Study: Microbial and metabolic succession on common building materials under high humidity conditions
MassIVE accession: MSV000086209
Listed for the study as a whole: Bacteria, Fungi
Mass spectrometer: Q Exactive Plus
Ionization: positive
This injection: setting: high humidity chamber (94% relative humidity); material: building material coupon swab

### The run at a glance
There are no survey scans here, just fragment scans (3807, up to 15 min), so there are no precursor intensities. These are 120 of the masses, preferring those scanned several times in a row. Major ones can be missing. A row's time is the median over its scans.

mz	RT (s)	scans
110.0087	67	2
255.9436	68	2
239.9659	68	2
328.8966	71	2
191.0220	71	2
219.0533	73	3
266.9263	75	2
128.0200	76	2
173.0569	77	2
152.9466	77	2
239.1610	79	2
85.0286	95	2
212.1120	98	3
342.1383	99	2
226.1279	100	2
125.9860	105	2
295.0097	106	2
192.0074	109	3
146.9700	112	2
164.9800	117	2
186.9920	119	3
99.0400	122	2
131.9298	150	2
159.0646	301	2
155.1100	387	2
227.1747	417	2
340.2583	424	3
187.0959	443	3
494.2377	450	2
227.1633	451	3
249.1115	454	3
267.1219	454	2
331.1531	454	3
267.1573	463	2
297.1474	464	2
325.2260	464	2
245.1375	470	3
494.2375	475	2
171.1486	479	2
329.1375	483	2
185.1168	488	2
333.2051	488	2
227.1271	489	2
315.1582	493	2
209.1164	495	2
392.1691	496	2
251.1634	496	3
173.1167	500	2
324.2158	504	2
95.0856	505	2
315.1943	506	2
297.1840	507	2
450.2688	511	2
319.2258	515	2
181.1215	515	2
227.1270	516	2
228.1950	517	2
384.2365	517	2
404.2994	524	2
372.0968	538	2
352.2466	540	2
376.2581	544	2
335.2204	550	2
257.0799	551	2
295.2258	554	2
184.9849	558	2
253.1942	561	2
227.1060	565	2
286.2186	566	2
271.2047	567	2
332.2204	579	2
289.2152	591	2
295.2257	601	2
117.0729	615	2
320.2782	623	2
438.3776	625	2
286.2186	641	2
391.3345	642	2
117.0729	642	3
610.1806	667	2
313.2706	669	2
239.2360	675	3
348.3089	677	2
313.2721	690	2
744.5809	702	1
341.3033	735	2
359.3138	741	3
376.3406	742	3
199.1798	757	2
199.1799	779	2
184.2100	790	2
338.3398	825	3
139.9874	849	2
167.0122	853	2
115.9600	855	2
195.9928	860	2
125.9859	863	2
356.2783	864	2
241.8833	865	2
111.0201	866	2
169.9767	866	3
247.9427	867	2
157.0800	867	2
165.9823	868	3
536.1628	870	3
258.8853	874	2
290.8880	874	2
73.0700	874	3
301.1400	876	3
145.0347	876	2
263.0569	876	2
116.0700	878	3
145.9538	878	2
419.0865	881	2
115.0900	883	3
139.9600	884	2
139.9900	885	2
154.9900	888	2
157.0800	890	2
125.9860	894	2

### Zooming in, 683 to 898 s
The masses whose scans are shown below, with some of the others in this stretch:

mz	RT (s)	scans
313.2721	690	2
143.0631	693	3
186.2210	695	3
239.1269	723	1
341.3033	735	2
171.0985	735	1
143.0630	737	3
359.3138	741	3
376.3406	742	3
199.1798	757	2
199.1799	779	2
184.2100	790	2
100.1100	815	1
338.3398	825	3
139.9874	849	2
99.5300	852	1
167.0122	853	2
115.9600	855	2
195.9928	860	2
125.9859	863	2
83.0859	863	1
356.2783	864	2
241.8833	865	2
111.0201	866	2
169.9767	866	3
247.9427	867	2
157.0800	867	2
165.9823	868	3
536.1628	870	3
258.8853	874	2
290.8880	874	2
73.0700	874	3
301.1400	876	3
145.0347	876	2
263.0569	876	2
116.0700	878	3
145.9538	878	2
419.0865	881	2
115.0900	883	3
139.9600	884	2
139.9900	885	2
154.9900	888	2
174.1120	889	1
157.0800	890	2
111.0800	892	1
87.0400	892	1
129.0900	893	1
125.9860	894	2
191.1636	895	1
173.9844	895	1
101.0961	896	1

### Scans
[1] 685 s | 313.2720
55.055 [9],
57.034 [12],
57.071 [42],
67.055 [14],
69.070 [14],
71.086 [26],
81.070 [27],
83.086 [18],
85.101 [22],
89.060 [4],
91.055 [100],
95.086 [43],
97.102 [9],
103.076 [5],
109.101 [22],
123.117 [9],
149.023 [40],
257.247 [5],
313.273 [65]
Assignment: Ion formula C19H37O3+; adduct and structure open.

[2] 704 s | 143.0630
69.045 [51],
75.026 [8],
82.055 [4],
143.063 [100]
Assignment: C6H11N2S+; most likely C6H10N2S as [M+H]+. No structure assigned.

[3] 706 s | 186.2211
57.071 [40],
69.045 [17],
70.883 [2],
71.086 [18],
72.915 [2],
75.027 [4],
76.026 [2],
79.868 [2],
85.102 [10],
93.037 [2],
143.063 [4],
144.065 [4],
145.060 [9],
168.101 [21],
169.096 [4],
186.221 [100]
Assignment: Ion formula C12H28N+; adduct and structure open. Likely class: Organonitrogen compounds.

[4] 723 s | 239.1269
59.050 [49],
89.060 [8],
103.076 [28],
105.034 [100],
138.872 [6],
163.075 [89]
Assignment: C13H19O4+; most likely C13H18O4 as [M+H]+. No structure assigned.
Chance of each structure for C13H18O4 [M+H]+:
  14% 2-[2-(2-methoxyethoxy)ethoxy]-1-phenylethanone, COCCOCCOCC(=O)c1ccccc1
  9% 1-(2-hydroxypropoxy)propan-2-yl benzoate, CC(O)COCC(C)OC(=O)c1ccccc1
  77% none of these

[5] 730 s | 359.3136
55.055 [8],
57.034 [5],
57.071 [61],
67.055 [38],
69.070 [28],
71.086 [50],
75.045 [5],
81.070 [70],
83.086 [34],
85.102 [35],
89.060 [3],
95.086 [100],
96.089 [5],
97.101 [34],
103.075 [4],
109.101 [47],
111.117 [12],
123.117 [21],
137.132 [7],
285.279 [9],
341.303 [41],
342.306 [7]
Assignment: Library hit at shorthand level: MG 18:0 | C21H42O4 | [M+H]+. Compound class: monoacylglycerol.

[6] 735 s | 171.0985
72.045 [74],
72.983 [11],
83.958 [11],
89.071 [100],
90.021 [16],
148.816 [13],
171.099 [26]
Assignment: Formula: undetermined. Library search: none.

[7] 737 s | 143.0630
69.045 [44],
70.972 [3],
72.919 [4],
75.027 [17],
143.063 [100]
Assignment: C6H11N2S+; most likely C6H10N2S as [M+H]+. No structure assigned.

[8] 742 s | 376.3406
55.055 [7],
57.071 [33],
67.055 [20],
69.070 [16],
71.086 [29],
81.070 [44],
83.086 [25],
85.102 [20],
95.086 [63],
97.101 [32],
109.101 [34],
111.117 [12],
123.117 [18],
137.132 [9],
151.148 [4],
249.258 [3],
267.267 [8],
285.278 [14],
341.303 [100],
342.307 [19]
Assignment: This mass peaks at the same time as that of scan 5, and the two masses fit one molecule, C21H42O4, as [M+H]+ there and [M+NH4]+ here. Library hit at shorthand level: MG 18:0 | C21H42O4 | [M+NH4]+. The spectrum gives chain length, not branching or attachment site. (monoacylglycerol)

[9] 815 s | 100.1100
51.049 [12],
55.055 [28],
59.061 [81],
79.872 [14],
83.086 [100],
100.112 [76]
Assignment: Formula: undetermined. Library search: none.

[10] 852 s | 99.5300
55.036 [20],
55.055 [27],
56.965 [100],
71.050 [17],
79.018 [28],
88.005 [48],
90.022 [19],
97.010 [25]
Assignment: Formula: undetermined. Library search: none.

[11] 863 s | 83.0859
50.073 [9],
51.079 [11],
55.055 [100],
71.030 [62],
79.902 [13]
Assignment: Losses from the precursor: C2H4 to 55.055. By mass alone: 55.055 C4H7+. Formula: undetermined. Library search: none.

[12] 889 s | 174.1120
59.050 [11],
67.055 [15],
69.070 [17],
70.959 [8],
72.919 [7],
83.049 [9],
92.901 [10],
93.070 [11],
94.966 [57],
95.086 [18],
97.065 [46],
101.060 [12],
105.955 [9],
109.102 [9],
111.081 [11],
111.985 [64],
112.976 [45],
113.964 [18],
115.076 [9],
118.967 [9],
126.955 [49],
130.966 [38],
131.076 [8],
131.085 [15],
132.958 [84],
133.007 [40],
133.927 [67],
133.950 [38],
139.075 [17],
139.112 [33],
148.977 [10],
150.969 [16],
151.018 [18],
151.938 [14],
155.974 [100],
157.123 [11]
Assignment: Losses from the precursor: H2O + NH3 to 139.075. C8H16NO3+; most likely C8H12O3 as [M+NH4]+. No structure assigned. Much of the strong signal is not assigned to this ion.

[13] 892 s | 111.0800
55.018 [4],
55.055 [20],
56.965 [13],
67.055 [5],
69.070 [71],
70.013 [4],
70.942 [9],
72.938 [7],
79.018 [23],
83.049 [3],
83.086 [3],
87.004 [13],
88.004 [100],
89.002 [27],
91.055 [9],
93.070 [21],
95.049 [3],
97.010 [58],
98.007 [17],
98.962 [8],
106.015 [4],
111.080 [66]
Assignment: Losses from the precursor: H2O to 93.070, C2H2O to 69.070. Ion formula C7H11O+; adduct and structure open. Another ion of the same compound would help confirm this. Much of the strong signal is not assigned to this ion.

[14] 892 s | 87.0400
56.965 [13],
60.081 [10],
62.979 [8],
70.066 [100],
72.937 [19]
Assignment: Formula: undetermined. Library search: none.

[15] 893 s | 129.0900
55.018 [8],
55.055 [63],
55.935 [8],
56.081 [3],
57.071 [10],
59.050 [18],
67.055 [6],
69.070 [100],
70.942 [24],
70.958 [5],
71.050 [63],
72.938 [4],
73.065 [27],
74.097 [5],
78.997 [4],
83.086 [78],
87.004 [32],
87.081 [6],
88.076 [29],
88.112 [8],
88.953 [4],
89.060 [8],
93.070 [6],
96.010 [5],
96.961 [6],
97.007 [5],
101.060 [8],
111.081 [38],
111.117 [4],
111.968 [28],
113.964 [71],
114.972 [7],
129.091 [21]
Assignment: Losses from the precursor: H2O to 111.081, CH2O2 to 83.086. C7H13O2+; most likely C7H12O2 as [M+H]+. No structure assigned.

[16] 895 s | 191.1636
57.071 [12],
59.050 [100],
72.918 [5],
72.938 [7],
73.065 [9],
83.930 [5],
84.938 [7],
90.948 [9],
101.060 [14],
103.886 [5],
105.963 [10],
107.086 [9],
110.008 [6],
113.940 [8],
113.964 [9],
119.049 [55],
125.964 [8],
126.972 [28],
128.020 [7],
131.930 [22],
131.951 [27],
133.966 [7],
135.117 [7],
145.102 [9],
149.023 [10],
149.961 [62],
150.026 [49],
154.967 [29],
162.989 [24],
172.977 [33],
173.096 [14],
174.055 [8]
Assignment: Tentative composition C10H23O3+. This scan alone may not settle the call. Much of the strong signal is not assigned to this ion.

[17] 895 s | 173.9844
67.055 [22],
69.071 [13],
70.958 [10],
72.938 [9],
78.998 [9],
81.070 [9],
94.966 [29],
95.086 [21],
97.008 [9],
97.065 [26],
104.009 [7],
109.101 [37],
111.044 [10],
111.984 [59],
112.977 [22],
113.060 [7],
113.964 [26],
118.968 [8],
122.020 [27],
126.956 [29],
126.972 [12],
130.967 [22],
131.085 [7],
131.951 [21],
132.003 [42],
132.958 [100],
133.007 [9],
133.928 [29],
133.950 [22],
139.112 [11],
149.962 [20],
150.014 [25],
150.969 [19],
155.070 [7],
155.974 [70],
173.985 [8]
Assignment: Losses from the precursor: H2O to 155.974, C2H4O2 to 113.964. Formula candidates: C5H4NO4S+ 0.68. Under C5H4NO4S+: assigned product ions: 132.958 C3HO4S+, 111.984 C4H2NOS+. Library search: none.

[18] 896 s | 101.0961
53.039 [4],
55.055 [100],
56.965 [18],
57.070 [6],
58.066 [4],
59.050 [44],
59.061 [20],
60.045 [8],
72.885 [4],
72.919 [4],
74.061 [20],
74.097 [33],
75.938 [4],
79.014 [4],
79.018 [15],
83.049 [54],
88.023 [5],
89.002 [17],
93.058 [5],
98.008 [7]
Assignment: Losses from the precursor: C3H6 to 59.050, C2H6O to 55.055. C6H13O+; most likely C6H12O as [M+H]+. No structure assigned.

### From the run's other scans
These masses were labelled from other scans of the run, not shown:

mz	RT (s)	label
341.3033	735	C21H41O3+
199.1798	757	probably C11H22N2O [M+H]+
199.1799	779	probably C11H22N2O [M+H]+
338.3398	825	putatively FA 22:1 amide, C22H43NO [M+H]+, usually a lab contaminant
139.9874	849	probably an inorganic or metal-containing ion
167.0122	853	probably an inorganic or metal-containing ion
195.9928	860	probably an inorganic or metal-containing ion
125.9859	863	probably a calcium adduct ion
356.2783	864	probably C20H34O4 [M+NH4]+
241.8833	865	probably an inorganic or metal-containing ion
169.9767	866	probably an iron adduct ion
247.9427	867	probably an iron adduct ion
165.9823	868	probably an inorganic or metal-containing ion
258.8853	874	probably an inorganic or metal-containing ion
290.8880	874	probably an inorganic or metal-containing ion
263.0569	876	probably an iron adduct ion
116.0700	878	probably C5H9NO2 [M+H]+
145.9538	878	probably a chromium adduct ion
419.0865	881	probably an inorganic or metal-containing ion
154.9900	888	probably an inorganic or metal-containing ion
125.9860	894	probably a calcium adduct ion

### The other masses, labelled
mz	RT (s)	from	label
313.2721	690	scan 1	C19H37O3+
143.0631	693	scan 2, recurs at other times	probably C6H10N2S [M+H]+ (perhaps background, or a peak's tail)
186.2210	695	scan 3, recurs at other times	C12H28N+ (perhaps background, or a peak's tail)
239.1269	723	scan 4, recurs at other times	probably C13H18O4 [M+H]+ (perhaps background, or a peak's tail)
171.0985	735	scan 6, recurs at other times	not assigned (perhaps background, or a peak's tail)
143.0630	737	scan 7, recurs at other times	probably C6H10N2S [M+H]+ (perhaps background, or a peak's tail)
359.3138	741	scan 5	putatively MG 18:0, C21H42O4 [M+H]+
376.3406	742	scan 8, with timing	probably [M+NH4]+ of the molecule that gives 359.3138 (putatively MG 18:0)
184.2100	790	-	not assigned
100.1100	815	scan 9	not assigned
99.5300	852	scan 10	not assigned
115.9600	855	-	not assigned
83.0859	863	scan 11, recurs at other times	not assigned (perhaps background, or a peak's tail)
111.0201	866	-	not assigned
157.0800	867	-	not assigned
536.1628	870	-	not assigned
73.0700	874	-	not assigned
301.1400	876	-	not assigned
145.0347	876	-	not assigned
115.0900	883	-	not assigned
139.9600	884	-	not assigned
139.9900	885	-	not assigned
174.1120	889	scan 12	probably C8H12O3 [M+NH4]+ (the spectrum may be mixed)
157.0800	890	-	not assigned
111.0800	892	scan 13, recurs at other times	probably C7H11O+ (the spectrum may be mixed) (perhaps background, or a peak's tail)
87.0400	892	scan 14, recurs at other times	not assigned (perhaps background, or a peak's tail)
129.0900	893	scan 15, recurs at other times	probably C7H12O2 [M+H]+ (perhaps background, or a peak's tail)
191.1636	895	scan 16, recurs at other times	tentatively C10H23O3+ (the spectrum may be mixed) (perhaps background, or a peak's tail)
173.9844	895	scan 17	not assigned
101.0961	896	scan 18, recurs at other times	probably C6H12O [M+H]+ (perhaps background, or a peak's tail)

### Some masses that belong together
- At 741 s, 2 masses probably come from one molecule, putatively MG 18:0 (C21H42O4): 359.3138 [M+H]+ and 376.3406 [M+NH4]+.